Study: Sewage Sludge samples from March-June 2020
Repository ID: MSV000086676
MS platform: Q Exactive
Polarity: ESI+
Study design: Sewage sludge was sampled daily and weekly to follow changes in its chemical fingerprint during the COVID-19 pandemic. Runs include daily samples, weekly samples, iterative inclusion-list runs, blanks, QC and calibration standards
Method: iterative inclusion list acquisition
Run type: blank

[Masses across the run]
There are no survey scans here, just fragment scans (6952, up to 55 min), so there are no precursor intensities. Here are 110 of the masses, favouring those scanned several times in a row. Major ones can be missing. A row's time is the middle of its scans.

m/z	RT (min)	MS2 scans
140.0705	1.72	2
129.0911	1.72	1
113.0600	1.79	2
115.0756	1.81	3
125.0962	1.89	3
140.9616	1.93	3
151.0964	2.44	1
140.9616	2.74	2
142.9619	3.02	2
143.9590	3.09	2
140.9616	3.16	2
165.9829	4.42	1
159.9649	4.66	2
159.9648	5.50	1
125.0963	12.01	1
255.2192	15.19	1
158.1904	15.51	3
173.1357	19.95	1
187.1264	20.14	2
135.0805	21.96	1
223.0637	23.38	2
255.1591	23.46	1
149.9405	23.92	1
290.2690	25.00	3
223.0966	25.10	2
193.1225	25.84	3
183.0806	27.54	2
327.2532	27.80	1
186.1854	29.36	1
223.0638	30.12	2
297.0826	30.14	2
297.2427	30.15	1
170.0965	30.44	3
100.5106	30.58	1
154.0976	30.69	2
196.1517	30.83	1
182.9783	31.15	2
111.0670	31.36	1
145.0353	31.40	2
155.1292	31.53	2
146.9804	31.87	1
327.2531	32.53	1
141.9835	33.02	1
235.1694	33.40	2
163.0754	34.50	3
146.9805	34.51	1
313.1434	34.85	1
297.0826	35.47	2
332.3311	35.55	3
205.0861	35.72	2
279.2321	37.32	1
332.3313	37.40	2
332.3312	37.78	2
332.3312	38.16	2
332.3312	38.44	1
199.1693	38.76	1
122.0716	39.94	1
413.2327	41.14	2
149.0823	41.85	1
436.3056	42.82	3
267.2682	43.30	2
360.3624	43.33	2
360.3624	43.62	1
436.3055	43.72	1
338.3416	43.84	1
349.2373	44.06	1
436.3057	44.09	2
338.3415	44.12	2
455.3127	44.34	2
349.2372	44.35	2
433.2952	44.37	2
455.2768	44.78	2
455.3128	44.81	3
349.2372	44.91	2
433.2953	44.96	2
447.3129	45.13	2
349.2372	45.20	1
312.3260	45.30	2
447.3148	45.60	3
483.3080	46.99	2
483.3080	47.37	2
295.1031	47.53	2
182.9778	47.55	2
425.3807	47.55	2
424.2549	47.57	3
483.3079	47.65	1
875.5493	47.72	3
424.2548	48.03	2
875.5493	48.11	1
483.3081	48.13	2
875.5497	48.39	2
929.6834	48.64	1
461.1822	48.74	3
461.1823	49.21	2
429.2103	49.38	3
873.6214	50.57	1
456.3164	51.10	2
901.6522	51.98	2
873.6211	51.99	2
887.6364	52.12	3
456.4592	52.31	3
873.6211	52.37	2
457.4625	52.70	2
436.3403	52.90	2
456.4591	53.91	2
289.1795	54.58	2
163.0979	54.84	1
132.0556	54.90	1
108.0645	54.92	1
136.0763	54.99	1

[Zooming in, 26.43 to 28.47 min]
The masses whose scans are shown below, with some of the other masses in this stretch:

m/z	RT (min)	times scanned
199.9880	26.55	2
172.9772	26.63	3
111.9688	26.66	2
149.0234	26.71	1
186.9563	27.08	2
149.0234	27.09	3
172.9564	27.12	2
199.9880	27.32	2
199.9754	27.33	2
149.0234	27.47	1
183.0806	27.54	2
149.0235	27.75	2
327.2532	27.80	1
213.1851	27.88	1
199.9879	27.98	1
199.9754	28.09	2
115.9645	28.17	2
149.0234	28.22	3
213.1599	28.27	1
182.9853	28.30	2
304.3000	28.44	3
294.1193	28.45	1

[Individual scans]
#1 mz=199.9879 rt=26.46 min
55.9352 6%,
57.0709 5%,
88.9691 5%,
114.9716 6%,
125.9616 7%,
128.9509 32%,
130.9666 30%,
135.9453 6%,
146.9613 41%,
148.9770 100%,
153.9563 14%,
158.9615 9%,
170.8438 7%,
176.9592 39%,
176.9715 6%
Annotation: Likely inorganic or metal-containing ion.

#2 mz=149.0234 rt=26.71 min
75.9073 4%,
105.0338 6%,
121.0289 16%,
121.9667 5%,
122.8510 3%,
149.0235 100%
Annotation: Ion formula C8H5O3+; adduct and structure open.
Peak formulas, by exact mass: 105.0338: C7H5O+ (CO2 lost); 121.0289: C7H5O2+ (CO lost); 149.0235: precursor

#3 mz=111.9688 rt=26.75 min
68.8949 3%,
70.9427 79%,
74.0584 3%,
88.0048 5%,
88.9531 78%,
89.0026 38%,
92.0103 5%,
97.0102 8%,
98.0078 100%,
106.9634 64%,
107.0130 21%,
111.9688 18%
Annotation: Likely inorganic or metal-containing ion.

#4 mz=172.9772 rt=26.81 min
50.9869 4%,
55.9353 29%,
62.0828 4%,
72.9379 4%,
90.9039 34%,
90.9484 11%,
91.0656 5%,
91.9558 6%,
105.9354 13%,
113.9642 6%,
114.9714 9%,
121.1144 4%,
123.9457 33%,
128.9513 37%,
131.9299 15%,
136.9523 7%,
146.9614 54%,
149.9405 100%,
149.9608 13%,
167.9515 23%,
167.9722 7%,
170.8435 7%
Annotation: Likely inorganic or metal-containing ion.

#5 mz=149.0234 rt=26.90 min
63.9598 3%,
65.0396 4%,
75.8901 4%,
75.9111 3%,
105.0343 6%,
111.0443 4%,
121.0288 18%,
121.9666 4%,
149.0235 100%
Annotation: Ion formula C8H5O3+; adduct and structure open.
Peak formulas, by exact mass: 65.0396: C5H5+ (C3O3 lost); 105.0343: C7H5O+ (CO2 lost); 121.0288: C7H5O2+ (CO lost); 149.0235: precursor

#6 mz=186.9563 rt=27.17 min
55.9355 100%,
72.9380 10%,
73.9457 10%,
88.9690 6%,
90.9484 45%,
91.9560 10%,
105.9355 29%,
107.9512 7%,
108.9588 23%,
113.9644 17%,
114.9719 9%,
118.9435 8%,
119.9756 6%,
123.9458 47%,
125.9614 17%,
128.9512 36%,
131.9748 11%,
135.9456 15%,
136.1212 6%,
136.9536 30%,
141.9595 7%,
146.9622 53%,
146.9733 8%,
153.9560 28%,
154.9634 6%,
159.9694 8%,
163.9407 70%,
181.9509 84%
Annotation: Likely inorganic or metal-containing ion.

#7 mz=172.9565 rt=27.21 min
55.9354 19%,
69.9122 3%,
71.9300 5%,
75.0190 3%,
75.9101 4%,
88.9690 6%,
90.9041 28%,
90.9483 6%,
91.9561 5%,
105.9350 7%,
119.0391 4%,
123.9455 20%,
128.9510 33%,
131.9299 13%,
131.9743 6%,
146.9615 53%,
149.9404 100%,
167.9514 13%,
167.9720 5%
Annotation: Likely inorganic or metal-containing ion.

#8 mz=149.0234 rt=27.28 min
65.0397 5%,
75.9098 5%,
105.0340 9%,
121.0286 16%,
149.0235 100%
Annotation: Ion formula C8H5O3+; adduct and structure open.
Peak formulas, by exact mass: 65.0397: C5H5+ (C3O3 lost); 105.0340: C7H5O+ (CO2 lost); 121.0286: C7H5O2+ (CO lost); 149.0235: precursor

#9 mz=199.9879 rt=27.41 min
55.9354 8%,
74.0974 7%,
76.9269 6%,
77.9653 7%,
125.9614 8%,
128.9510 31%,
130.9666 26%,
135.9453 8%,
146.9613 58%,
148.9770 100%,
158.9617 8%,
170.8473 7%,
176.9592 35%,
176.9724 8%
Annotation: Likely inorganic or metal-containing ion.

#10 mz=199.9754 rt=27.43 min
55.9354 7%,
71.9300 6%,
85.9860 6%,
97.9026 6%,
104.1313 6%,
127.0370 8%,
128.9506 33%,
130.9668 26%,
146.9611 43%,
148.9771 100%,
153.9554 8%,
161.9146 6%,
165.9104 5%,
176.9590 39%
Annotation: Likely inorganic or metal-containing ion.

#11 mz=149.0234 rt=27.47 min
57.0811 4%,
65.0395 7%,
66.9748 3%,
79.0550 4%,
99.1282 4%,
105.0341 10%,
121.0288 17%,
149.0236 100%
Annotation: Ion formula C8H5O3+; adduct and structure open.
Peak formulas, by exact mass: 65.0395: C5H5+ (C3O3 lost); 105.0341: C7H5O+ (CO2 lost); 121.0288: C7H5O2+ (CO lost); 149.0236: precursor

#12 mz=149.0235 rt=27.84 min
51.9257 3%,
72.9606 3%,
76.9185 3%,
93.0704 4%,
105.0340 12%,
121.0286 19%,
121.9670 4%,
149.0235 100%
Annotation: Ion formula C8H5O3+; adduct and structure open.
Peak formulas, by exact mass: 105.0340: C7H5O+ (CO2 lost); 121.0286: C7H5O2+ (CO lost); 149.0235: precursor

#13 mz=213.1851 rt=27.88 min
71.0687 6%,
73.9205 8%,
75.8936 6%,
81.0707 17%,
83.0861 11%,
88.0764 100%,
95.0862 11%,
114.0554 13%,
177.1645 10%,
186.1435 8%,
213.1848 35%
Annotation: Best ion formula, uncertain: C13H25O2+. This spectrum alone may not be enough to confirm it.

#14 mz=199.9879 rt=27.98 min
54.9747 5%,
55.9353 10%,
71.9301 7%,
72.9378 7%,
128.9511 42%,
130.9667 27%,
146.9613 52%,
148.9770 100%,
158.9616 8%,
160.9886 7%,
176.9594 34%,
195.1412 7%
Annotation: Likely inorganic or metal-containing ion.

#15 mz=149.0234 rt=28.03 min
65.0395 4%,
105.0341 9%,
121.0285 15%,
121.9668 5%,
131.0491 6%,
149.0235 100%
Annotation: Ion formula C8H5O3+; adduct and structure open.
Peak formulas, by exact mass: 65.0395: C5H5+ (C3O3 lost); 105.0341: C7H5O+ (CO2 lost); 121.0285: C7H5O2+ (CO lost); 149.0235: precursor

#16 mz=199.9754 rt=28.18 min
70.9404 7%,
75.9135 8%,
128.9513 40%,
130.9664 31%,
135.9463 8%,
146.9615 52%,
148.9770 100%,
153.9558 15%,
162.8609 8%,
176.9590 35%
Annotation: Likely inorganic or metal-containing ion.

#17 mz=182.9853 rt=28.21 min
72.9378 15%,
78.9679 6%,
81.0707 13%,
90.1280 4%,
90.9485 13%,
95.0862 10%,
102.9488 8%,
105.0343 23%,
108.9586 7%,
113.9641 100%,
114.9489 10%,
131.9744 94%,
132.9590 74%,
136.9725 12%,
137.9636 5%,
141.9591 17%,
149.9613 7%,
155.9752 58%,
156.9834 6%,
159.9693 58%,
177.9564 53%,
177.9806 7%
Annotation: Likely inorganic or metal-containing ion.

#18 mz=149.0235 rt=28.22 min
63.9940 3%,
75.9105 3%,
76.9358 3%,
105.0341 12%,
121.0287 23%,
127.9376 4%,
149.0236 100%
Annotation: Ion formula C8H5O3+; adduct and structure open.
Peak formulas, by exact mass: 63.9940: C4O+•; 105.0341: C7H5O+ (CO2 lost); 121.0287: C7H5O2+ (CO lost); 149.0236: precursor

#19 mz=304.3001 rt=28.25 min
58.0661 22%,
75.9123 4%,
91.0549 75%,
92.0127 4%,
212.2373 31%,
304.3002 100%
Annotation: [M]+ of C21H38N: Benzododecinium, CCCCCCCCCCCC[N+](C)(C)Cc1ccccc1, or an isomer much like it.
Peak formulas, by exact mass: 58.0661: C3H8N+; 91.0549: C7H7+; 212.2373: C14H30N+ (C7H8 lost); 304.3002: precursor

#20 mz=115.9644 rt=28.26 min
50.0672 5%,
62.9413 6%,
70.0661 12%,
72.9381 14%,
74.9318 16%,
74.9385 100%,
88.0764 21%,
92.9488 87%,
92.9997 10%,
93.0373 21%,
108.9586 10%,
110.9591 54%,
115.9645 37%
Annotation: Likely inorganic or metal-containing ion.

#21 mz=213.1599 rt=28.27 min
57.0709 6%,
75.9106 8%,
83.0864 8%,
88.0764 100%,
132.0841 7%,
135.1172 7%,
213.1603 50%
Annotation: Ion C11H21N2O2+, likely [M+H]+ of C11H20N2O2; structure open.
Peak formulas, by exact mass: 57.0709: C4H9+; 83.0864: C6H11+; 88.0764: C4H10NO+; 135.1172: C10H15+ (CH6N2O2 lost); 213.1603: precursor

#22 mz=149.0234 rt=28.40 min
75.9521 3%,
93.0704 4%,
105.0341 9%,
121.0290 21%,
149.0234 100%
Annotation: Ion formula C8H5O3+; adduct and structure open.
Peak formulas, by exact mass: 105.0341: C7H5O+ (CO2 lost); 121.0290: C7H5O2+ (CO lost); 149.0234: precursor

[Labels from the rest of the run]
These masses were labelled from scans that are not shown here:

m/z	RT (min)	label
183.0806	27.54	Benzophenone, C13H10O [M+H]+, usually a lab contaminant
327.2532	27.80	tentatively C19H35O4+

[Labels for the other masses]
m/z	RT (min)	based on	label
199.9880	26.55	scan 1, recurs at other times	probably an inorganic or metal-containing ion (perhaps background, or a peak's tail)
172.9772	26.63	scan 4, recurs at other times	probably an inorganic or metal-containing ion (perhaps background, or a peak's tail)
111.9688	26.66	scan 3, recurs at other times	probably an inorganic or metal-containing ion (perhaps background, or a peak's tail)
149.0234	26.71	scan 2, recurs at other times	C8H5O3+ (perhaps background, or a peak's tail)
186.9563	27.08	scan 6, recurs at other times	probably an inorganic or metal-containing ion (perhaps background, or a peak's tail)
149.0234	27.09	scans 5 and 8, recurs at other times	C8H5O3+ (perhaps background, or a peak's tail)
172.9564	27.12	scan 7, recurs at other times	probably an inorganic or metal-containing ion (perhaps background, or a peak's tail)
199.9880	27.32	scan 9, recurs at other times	probably an inorganic or metal-containing ion (perhaps background, or a peak's tail)
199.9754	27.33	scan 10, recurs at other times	probably an inorganic or metal-containing ion (perhaps background, or a peak's tail)
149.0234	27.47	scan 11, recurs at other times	C8H5O3+ (perhaps background, or a peak's tail)
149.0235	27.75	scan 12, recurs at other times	C8H5O3+ (perhaps background, or a peak's tail)
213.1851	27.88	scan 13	tentatively C13H25O2+
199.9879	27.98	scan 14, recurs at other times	probably an inorganic or metal-containing ion (perhaps background, or a peak's tail)
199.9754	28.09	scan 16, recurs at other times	probably an inorganic or metal-containing ion (perhaps background, or a peak's tail)
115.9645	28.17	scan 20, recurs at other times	probably an inorganic or metal-containing ion (perhaps background, or a peak's tail)
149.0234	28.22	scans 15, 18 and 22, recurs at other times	C8H5O3+ (perhaps background, or a peak's tail)
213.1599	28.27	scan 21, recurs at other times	probably C11H20N2O2 [M+H]+ (perhaps background, or a peak's tail)
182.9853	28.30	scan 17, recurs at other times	probably an inorganic or metal-containing ion (perhaps background, or a peak's tail)
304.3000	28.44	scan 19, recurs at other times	Benzododecinium or an isomer, C21H38N [M]+, usually a lab contaminant (perhaps background, or a peak's tail)
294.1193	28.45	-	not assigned